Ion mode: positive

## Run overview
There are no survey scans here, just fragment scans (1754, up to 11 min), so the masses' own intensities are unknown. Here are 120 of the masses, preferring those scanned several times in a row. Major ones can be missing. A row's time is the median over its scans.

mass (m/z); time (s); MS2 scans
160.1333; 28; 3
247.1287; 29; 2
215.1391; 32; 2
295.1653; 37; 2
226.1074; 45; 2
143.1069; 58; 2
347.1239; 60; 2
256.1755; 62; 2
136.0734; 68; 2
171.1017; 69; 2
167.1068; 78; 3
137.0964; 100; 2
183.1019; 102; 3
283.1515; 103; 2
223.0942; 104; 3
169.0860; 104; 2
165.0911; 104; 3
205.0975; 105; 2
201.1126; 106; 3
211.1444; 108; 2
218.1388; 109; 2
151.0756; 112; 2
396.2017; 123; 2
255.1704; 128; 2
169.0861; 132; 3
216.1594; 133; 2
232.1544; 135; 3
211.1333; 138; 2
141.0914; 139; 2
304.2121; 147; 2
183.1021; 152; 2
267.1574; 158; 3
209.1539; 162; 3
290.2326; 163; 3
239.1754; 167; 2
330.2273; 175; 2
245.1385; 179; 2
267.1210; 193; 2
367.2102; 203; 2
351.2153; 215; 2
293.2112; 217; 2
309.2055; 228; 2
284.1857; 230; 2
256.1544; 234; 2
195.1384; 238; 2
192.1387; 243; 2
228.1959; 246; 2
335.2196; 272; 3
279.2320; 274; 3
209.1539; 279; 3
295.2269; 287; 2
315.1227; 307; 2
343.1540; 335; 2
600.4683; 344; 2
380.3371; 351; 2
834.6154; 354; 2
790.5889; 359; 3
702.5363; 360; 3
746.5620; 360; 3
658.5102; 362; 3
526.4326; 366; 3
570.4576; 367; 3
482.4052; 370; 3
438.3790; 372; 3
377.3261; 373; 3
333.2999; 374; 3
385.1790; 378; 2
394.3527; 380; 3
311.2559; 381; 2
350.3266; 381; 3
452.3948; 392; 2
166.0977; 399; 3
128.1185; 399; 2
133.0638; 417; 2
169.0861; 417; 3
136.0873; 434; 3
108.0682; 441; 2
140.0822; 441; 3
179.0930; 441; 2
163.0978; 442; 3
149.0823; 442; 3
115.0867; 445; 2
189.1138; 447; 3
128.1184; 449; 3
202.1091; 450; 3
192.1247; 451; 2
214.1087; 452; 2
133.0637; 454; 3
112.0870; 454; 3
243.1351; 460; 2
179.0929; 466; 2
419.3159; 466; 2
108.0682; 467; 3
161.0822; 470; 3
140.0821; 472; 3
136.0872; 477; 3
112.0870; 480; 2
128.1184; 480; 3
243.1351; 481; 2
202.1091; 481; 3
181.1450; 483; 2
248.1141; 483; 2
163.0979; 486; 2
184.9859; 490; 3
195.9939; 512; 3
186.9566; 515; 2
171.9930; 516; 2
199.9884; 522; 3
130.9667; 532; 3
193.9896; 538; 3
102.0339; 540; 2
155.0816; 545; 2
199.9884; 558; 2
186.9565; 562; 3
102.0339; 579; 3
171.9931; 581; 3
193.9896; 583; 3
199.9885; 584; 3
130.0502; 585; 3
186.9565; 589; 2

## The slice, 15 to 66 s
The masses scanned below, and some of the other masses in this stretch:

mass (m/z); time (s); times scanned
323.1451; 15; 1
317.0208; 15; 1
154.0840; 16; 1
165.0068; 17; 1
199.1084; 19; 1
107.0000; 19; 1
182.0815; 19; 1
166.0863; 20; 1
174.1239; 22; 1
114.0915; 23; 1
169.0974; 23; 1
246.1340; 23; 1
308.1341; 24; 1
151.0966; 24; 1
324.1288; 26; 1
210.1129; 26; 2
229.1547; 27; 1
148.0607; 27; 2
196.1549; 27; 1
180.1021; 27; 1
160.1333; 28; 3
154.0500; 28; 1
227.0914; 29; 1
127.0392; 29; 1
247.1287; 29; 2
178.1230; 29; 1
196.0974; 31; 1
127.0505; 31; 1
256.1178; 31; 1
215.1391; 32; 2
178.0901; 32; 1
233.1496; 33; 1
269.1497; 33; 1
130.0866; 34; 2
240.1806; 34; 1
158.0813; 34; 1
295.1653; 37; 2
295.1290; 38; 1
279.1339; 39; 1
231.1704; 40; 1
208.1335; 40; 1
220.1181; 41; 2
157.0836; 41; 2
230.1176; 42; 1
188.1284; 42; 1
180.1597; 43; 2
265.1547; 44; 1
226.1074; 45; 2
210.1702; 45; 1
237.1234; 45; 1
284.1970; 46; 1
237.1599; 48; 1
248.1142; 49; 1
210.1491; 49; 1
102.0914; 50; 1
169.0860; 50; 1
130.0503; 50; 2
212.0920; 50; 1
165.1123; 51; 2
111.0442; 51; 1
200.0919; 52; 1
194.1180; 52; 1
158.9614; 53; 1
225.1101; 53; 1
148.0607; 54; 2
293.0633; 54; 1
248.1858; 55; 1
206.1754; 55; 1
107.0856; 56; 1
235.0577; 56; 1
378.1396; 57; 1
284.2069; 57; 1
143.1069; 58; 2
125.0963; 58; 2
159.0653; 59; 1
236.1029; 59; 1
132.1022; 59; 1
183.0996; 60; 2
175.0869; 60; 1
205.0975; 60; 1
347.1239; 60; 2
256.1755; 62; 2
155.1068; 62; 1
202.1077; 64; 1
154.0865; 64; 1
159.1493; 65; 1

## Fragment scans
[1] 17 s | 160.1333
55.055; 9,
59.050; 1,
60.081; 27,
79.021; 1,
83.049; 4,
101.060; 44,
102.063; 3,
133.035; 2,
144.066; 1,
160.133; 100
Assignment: Ion formula C8H18NO2+; adduct and structure open. Estimated probability 1.00.
Peaks: 160.133 = precursor; 101.060 = C5H9O2+ loss of C3H9N; 83.049 = C5H7O+; 60.081 = C3H10N+; 55.055 = C4H7+

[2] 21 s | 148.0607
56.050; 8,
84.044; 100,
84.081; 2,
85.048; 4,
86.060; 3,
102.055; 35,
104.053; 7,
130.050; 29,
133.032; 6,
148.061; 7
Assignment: Level 2: glutamic acid | C5H9NO4 | [M+H]+ | NC(CCC(=O)O)C(=O)O. Belongs to Organic acids and derivatives / Carboxylic acids and derivatives.
Peaks: 148.061 = precursor; 130.050 = C5H8NO3+ loss of H2O; 102.055 = C4H8NO2+ loss of CH2O2; 84.044 = C4H6NO+ loss of CH2O2 + H2O; 56.050 = C3H6N+ loss of C2H4O4

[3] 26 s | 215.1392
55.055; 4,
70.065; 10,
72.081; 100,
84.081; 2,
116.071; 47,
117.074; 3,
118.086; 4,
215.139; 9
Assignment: Level 2: Valylproline | C10H18N2O3 | [M+H]+ | CC(C)C(N)C(=O)N1CCCC1C(=O)O. Class: Organic acids and derivatives / Carboxylic acids and derivatives.
Peaks: 215.139 = precursor; 118.086 = C5H12NO2+ loss of C5H7NO; 116.071 = C5H10NO2+ loss of C5H9NO; 84.081 = C5H10N+; 72.081 = C4H10N+ valine immonium; 70.065 = C4H8N+ pyrrolinium (proline/pyrrolidine immonium); 55.055 = C4H7+

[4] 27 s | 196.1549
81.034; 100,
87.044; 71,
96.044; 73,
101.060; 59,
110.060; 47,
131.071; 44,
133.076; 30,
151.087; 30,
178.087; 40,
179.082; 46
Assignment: No annotation.

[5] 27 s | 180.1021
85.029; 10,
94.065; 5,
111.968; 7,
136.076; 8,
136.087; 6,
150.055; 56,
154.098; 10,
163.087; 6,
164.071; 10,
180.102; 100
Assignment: Ion formula C10H14NO2+; adduct and structure open. Estimated probability 0.99.
Peaks: 180.102 = precursor; 164.071 = C9H10NO2+ loss of CH4; 150.055 = C8H8NO2+ loss of C2H6; 136.076 = C8H10NO+ loss of C2H4O; 94.065 = C6H8N+ loss of C4H6O2; 85.029 = C4H5O2+ loss of C6H9N

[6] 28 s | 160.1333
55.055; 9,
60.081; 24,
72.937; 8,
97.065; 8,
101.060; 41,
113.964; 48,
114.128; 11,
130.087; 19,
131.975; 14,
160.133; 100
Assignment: Ion formula C8H18NO2+; adduct and structure open. Estimated probability 0.99.
Peaks: 160.133 = precursor; 130.087 = C6H12NO2+ loss of C2H6; 114.128 = C7H16N+ loss of CH2O2; 101.060 = C5H9O2+ loss of C3H9N; 97.065 = C6H9O+; 60.081 = C3H10N+; 55.055 = C4H7+

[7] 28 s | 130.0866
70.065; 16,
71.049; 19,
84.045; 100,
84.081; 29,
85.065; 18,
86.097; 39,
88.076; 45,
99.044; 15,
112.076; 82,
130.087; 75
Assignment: Ion formula C6H12NO2+; adduct and structure open. Estimated probability 0.98.
Peaks: 130.087 = precursor; 112.076 = C6H10NO+ loss of H2O; 99.044 = C5H7O2+ loss of CH5N; 88.076 = C4H10NO+ loss of C2H2O; 86.097 = C5H12N+ loss of CO2; 85.065 = C5H9O+ loss of CH3NO; 84.081 = C5H10N+ loss of CH2O2; 84.045 = C4H6NO+ loss of C2H6O; 71.049 = C4H7O+ loss of C2H5NO; 70.065 = C4H8N+ loss of C2H4O2

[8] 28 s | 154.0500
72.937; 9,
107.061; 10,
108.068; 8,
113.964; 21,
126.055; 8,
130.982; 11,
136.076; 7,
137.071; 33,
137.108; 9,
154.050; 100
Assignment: Ion C7H8NO3+, likely [M+H]+ of C7H7NO3; structure open.

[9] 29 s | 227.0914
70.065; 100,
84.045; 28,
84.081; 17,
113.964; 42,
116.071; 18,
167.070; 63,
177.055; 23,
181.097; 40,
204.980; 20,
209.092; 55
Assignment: Neutral losses: C2H4O2 to 167.070. By mass alone: 116.071 C5H10NO2+, 84.081 C5H10N+, 84.045 C4H6NO+, 70.065 C4H8N+. Often a marker: 84.081 (lysine or pipecolate immonium), 84.045 (glutamate or glutamine fragment), 70.065 (proline immonium); isomers are possible.

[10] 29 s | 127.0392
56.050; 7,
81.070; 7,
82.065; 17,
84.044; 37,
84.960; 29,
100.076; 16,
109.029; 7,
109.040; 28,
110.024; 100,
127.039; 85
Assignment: Ion formula probably C6H7O3+. This scan alone may not settle the call.

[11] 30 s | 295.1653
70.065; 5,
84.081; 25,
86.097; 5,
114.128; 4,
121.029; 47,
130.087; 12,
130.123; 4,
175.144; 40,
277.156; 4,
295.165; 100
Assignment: Ion C15H23N2O4+, likely [M+H]+ of C15H22N2O4; structure open. Estimated probability 0.93.
Peaks: 295.165 = precursor; 175.144 = C8H19N2O2+; 130.123 = C7H16NO+; 130.087 = C6H12NO2+; 121.029 = C7H5O2+; 114.128 = C7H16N+; 86.097 = C5H12N+; 84.081 = C5H10N+; 70.065 = C4H8N+

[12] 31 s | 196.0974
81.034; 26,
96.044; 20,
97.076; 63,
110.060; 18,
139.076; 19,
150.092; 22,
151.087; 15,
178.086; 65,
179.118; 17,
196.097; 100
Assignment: Ion formula probably C10H14NO3+. Estimated probability 0.59.
Peaks: 196.097 = precursor; 178.086 = C10H12NO2+ loss of H2O; 150.092 = C9H12NO+ loss of CH2O2; 139.076 = C8H11O2+ loss of C2H3NO; 110.060 = C6H8NO+ loss of C4H6O2; 96.044 = C5H6NO+; 81.034 = C5H5O+

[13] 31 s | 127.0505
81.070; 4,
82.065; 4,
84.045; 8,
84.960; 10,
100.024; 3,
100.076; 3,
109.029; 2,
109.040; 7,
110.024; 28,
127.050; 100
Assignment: Likely Thymine, Cc1cnc(O)nc1O (C5H6N2O2, [M+H]+). Estimated probability 0.85. Likely class: Diazines.
Peaks: 127.050 = precursor; 110.024 = C5H4NO2+ loss of NH3; 109.040 = C5H5N2O+ loss of H2O; 84.045 = C4H6NO+ loss of HNCO
Possible structures for C5H6N2O2 [M+H]+ (probability): Thymine, Cc1cnc(O)nc1O 0.85; other 0.15

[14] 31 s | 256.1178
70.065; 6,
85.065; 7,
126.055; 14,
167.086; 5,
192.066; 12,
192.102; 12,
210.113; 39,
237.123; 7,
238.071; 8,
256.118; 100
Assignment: Ion C12H18NO5+, likely [M+H]+ of C12H17NO5; structure open. Estimated probability 0.76.
Peaks: 256.118 = precursor; 210.113 = C11H16NO3+ loss of CH2O2; 192.102 = C11H14NO2+ loss of CH2O2 + H2O; 192.066 = C10H10NO3+; 126.055 = C6H8NO2+; 85.065 = C5H9O+; 70.065 = C4H8N+

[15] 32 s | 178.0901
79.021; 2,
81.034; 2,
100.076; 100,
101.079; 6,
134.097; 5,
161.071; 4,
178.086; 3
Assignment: Ion formula probably C7H16NO2S+. This scan alone may not settle the call. Estimated probability 0.65.
Peaks: 100.076 = C5H10NO+ loss of C2H6OS

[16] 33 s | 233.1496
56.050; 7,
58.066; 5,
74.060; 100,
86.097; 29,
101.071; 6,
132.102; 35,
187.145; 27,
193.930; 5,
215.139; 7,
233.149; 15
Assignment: Ion C10H21N2O4+, likely [M+H]+ of C10H20N2O4; structure open. Estimated probability 0.96. Likely class: Carboxylic acids and derivatives.
Peaks: 233.149 = precursor; 215.139 = C10H19N2O3+ loss of H2O; 187.145 = C9H19N2O2+ loss of CH2O2; 132.102 = C6H14NO2+; 101.071 = C4H9N2O+; 86.097 = C5H12N+; 74.060 = C3H8NO+; 58.066 = C3H8N+; 56.050 = C3H6N+

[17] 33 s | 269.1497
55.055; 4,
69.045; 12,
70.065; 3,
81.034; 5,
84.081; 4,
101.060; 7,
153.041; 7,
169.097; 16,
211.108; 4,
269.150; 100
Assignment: Ion formula probably C13H21N2O4+. This scan alone may not settle the call. Estimated probability 0.72.
Peaks: 269.150 = precursor; 211.108 = C10H15N2O3+ loss of C3H6O; 169.097 = C8H13N2O2+; 101.060 = C5H9O2+; 84.081 = C5H10N+; 81.034 = C5H5O+; 70.065 = C4H8N+; 69.045 = C3H5N2+; 55.055 = C4H7+

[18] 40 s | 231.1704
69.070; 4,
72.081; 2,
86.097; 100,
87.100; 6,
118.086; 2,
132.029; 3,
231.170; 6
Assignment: [M+H]+ of C11H22N2O3; a weak lead is H-Ile-Val-OH, CCC(C)C(N)C(=O)NC(C(=O)O)C(C)C or something close to it. Estimated probability 0.52. Likely class: Carboxylic acids and derivatives.
Peaks: 231.170 = precursor; 86.097 = C5H12N+

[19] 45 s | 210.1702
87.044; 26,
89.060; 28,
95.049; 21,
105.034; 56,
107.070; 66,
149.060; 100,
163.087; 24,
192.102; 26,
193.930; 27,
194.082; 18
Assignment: By mass alone: 107.070 C4H11O3+.

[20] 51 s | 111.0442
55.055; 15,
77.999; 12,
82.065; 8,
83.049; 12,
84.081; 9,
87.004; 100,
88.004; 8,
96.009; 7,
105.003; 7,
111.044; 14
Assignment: Ion C6H7O2+, likely [M+H]+ of C6H6O2; structure open. Much of the strong signal is not assigned to this ion.

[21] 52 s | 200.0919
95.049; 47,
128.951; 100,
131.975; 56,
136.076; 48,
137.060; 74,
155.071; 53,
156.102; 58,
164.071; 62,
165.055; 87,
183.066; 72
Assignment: Ion formula C9H14NO4+; adduct and structure open. Estimated probability 0.95.
Peaks: 183.066 = C9H11O4+ loss of NH3; 165.055 = C9H9O3+ loss of H2O + NH3; 164.071 = C9H10NO2+ loss of 2 H2O; 156.102 = C8H14NO2+ loss of CO2; 155.071 = C8H11O3+ loss of CH3NO; 137.060 = C8H9O2+ loss of CH5NO2; 136.076 = C8H10NO+ loss of CH2O2 + H2O; 95.049 = C6H7O+

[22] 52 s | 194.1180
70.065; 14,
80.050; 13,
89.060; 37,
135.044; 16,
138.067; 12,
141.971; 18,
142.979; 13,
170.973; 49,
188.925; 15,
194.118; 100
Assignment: Ion formula C11H16NO2+; adduct and structure open. This scan alone may not settle the call.

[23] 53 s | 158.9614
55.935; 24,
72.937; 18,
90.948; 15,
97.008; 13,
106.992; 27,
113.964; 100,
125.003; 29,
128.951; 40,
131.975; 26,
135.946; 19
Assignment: Likely salt cluster ion. Estimated probability 0.80.

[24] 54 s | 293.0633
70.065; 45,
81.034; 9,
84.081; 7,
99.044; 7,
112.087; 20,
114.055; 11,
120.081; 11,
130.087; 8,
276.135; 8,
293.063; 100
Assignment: By mass alone: 130.087 C6H12NO2+, 114.055 C5H8NO2+, 112.087 C5H10N3+, 99.044 C5H7O2+, 84.081 C5H10N+, 81.034 C5H5O+, 70.065 C4H8N+. Often a marker: 84.081 (lysine or pipecolate immonium), 70.065 (proline immonium); isomers are possible.

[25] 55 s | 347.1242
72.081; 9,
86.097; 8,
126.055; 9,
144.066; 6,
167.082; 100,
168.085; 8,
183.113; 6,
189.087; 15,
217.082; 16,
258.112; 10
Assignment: Ion C17H19N2O6+, likely [M+H]+ of C17H18N2O6; structure open. Estimated probability 0.72.
Peaks: 258.112 = C15H16NO3+ loss of C2H3NO3; 217.082 = C8H13N2O5+; 189.087 = C7H13N2O4+; 183.113 = C9H15N2O2+; 167.082 = C8H11N2O2+; 144.066 = C6H10NO3+; 126.055 = C6H8NO2+; 86.097 = C5H12N+; 72.081 = C4H10N+

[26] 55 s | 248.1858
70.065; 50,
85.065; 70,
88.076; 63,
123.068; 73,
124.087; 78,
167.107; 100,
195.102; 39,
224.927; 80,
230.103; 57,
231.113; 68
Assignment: Ion C12H26NO4+, likely [M+H]+ of C12H25NO4; structure open. Estimated probability 0.80.
Peaks: 167.107 = C10H15O2+; 123.068 = C7H9NO+•; 88.076 = C4H10NO+; 85.065 = C5H9O+; 70.065 = C4H8N+

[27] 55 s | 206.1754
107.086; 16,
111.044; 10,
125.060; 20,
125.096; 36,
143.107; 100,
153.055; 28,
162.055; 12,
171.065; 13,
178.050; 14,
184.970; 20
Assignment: Ion C10H24NO3+, likely [M+NH4]+ of C10H20O3; structure open. Estimated probability 0.83.
Peaks: 143.107 = C8H15O2+; 125.096 = C8H13O+; 107.086 = C8H11+

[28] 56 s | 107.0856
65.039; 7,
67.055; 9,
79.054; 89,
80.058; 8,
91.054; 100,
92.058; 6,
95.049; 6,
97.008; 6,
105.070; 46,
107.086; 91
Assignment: Ion formula C8H11+; adduct and structure open. Estimated probability 1.00.
Peaks: 107.086 = precursor; 91.054 = C7H7+ loss of CH4; 79.054 = C6H7+ loss of C2H4; 67.055 = C5H7+ loss of C3H4; 65.039 = C5H5+ loss of C3H6
Possible structures for C8H12O [M+H-H2O]+ (probability): 2,5-dimethylcyclohexa-2,4-dien-1-ol, CC1=CC=C(C)C(O)C1 0.07; 1,5-dimethylcyclohexa-2,4-dien-1-ol, CC1=CC=CC(C)(O)C1 0.06; 1,4-dimethylcyclohexa-2,4-dien-1-ol, CC1=CCC(C)(O)C=C1 0.05; other 0.82

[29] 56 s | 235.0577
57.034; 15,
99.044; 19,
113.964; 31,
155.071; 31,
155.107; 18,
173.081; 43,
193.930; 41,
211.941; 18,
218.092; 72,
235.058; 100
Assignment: Likely inorganic or metal-containing ion. This scan alone may not settle the call. Estimated probability 0.78.

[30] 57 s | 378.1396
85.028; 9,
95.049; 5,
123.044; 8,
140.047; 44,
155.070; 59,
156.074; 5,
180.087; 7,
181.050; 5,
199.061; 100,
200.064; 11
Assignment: Glucosyringic acid, COc1cc(C(=O)O)cc(OC)c1OC1OC(CO)C(O)C(O)C1O or a close isomer (C15H20O10, [M+NH4]+). Estimated probability 0.94. Likely class: Tannins.
Peaks: 199.061 = C9H11O5+; 181.050 = C9H9O4+; 180.087 = C6H14NO5+; 155.070 = C8H11O3+; 140.047 = C7H8O3+•; 123.044 = C7H7O2+; 95.049 = C6H7O+; 85.028 = C4H5O2+
Possible structures for C15H20O10 [M+NH4]+ (probability): Glucosyringic acid, COc1cc(C(=O)O)cc(OC)c1OC1OC(CO)C(O)C(O)C1O 0.40; Benzoic acid + 1O, 2MeO, O-Hex, COc1cc(C(=O)OC2OC(CO)C(O)C(O)C2O)cc(OC)c1O 0.12; other 0.48

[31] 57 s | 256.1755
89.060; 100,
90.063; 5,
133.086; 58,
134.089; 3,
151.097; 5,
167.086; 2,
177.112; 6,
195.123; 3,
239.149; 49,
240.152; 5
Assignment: [M+NH4]+ of C10H22O6: pentaethylene glycol, OCCOCCOCCOCCOCCO. Estimated probability 0.91. Likely class: Organooxygen compounds.
Peaks: 239.149 = C10H23O6+ loss of NH3; 177.112 = C8H17O4+; 151.097 = C6H15O4+; 133.086 = C6H13O3+; 89.060 = C4H9O2+
Possible structures for C10H22O6 [M+NH4]+ (probability): pentaethylene glycol, OCCOCCOCCOCCOCCO 0.91; other 0.09

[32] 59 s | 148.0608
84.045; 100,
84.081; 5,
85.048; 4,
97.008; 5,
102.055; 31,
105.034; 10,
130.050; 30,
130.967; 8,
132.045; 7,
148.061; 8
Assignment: [M+H]+ of C5H9NO4: glutamic acid, NC(CCC(=O)O)C(=O)O. Estimated probability 0.91. Likely class: Carboxylic acids and derivatives.
Peaks: 148.061 = precursor; 130.050 = C5H8NO3+ loss of H2O; 102.055 = C4H8NO2+ loss of CH2O2; 84.045 = C4H6NO+ loss of CH2O2 + H2O
Possible structures for C5H9NO4 [M+H]+ (probability): glutamic acid, NC(CCC(=O)O)C(=O)O 0.91; other 0.09

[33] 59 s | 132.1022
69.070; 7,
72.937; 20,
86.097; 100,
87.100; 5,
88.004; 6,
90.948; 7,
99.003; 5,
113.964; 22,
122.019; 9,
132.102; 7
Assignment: Ion C6H14NO2+, likely [M+H]+ of C6H13NO2; structure open. Estimated probability 0.97. Likely class: Carboxylic acids and derivatives.
Peaks: 132.102 = precursor; 86.097 = C5H12N+ loss of CH2O2; 69.070 = C5H9+ loss of CH5NO2
Possible structures for C6H13NO2 [M+H]+ (probability): Leucine, CC(C)CC(N)C(=O)O 0.22; Isoleucine, CCC(C)C(N)C(=O)O 0.12; Norleucine, CCCCC(N)C(=O)O 0.05; other 0.61

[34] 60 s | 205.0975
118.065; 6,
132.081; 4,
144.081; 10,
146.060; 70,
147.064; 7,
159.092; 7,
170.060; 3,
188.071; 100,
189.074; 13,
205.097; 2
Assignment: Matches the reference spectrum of Tryptophan. Formula C11H12N2O2, ion [M+H]+, structure NC(Cc1c[nH]c2ccccc12)C(=O)O. Could also be O=C(O)CNCc1c[nH]c2ccccc12. Belongs to Organoheterocyclic compounds / Indoles and derivatives.
Peaks: 205.097 = precursor; 188.071 = C11H10NO2+ loss of NH3; 170.060 = C11H8NO+ loss of H2O + NH3; 159.092 = C10H11N2+ loss of CH2O2; 146.060 = C9H8NO+ loss of C2H5NO; 144.081 = C10H10N+ loss of CH3NO2; 132.081 = C9H10N+ loss of C2H3NO2; 118.065 = C8H8N+ loss of C3H5NO2

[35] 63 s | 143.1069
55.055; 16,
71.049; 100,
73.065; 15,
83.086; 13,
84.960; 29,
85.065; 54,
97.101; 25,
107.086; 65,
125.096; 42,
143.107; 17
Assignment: Ion formula C8H15O2+; adduct and structure open. Estimated probability 1.00.
Peaks: 143.107 = precursor; 125.096 = C8H13O+ loss of H2O; 107.086 = C8H11+ loss of 2 H2O; 97.101 = C7H13+ loss of CH2O2; 85.065 = C5H9O+ loss of C3H6O; 83.086 = C6H11+ loss of C2H4O2; 73.065 = C4H9O+ loss of C4H6O; 71.049 = C4H7O+ loss of C4H8O; 55.055 = C4H7+ loss of C4H8O2

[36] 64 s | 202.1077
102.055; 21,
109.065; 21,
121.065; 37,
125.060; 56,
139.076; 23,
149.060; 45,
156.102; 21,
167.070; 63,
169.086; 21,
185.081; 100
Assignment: Ion formula C9H16NO4+; adduct and structure open. This scan alone may not settle the call. Estimated probability 0.97.
Peaks: 185.081 = C9H13O4+ loss of NH3; 167.070 = C9H11O3+ loss of H2O + NH3; 156.102 = C8H14NO2+ loss of CH2O2; 149.060 = C9H9O2+ loss of 2 H2O + NH3; 139.076 = C8H11O2+ loss of CH5NO2; 125.060 = C7H9O2+ loss of C2H7NO2; 121.065 = C8H9O+; 109.065 = C7H9O+ loss of C2H7NO3

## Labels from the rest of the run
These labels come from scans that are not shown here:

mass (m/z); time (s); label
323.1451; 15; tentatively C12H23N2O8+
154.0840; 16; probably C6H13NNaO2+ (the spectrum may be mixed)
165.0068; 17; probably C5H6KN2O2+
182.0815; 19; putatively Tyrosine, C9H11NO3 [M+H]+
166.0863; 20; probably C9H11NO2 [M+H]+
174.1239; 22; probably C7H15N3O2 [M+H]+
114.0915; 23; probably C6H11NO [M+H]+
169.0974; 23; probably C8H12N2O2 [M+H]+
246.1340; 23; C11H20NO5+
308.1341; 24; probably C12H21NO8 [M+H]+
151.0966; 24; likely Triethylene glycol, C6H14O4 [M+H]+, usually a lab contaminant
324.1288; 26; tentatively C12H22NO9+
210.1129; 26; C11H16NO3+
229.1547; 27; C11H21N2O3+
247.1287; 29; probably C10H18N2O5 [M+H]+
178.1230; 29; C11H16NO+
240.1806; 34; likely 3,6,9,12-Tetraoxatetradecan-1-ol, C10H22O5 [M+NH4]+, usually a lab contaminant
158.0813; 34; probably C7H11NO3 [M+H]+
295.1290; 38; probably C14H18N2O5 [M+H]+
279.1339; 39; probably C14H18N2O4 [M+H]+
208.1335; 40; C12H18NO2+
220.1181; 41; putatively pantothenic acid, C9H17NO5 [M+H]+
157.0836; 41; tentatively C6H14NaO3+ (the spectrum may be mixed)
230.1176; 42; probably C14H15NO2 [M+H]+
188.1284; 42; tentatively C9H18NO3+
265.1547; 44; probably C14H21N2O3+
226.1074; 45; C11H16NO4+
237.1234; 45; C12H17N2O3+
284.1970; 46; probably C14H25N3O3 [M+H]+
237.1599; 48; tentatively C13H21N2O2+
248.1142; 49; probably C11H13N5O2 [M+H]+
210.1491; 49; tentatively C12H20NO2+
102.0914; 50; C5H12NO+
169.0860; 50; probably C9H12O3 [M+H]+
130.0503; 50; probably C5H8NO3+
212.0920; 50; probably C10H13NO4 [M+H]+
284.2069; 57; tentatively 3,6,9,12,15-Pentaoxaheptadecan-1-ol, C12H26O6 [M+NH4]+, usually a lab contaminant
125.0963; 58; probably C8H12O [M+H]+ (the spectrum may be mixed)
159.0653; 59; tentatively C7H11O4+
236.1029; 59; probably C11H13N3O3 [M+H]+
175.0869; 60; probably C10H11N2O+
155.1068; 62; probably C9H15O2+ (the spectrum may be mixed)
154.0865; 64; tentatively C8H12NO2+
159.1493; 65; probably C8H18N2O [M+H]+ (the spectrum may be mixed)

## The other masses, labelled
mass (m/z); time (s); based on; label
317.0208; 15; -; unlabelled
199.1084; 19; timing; probably [M+NH4]+ of the molecule that gives 182.0815 (putatively Tyrosine)
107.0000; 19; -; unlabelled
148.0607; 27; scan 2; putatively glutamic acid, C5H9NO4 [M+H]+
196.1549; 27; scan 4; unlabelled
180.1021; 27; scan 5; C10H14NO2+
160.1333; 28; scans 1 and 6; C8H18NO2+
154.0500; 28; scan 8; probably C7H7NO3 [M+H]+
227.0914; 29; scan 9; unlabelled
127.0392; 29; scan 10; tentatively C6H7O3+
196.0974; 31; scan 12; tentatively C10H14NO3+
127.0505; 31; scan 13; likely Thymine, C5H6N2O2 [M+H]+
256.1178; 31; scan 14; probably C12H17NO5 [M+H]+
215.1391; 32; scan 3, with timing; putatively Valylproline, C10H18N2O3 [M+H]+, though it may just be [M+H-H2O]+ of the molecule that gives 233.1496 (C10H20N2O4)
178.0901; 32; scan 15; tentatively C7H16NO2S+
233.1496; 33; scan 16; probably C10H20N2O4 [M+H]+
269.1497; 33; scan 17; tentatively C13H21N2O4+
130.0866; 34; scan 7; C6H12NO2+
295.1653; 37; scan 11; probably C15H22N2O4 [M+H]+
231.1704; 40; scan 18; tentatively H-Ile-Val-OH or an isomer, C11H22N2O3 [M+H]+
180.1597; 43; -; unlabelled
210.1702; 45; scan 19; unlabelled
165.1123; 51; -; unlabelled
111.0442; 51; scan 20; probably C6H6O2 [M+H]+ (the spectrum may be mixed)
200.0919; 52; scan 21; C9H14NO4+
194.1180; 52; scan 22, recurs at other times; probably C11H16NO2+ (perhaps background, or a peak's tail)
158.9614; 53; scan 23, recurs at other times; probably a salt cluster ion (perhaps background, or a peak's tail)
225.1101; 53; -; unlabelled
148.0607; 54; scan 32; glutamic acid, C5H9NO4 [M+H]+
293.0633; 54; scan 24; unlabelled
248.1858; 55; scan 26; probably C12H25NO4 [M+H]+
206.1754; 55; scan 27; probably C10H20O3 [M+NH4]+
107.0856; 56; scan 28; C8H11+
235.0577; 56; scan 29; probably an inorganic or metal-containing ion
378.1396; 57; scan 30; Glucosyringic acid or an isomer, C15H20O10 [M+NH4]+
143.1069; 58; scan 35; C8H15O2+
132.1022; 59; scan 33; probably C6H13NO2 [M+H]+
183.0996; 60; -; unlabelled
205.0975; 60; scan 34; putatively Tryptophan or an isomer, C11H12N2O2 [M+H]+
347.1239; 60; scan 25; probably C17H18N2O6 [M+H]+
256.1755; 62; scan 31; pentaethylene glycol, C10H22O6 [M+NH4]+, usually a lab contaminant
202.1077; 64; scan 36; probably C9H16NO4+

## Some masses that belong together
- At 19 s, 2 masses probably come from one molecule, putatively Tyrosine (C9H11NO3): 182.0815 [M+H]+ and 199.1084 [M+NH4]+.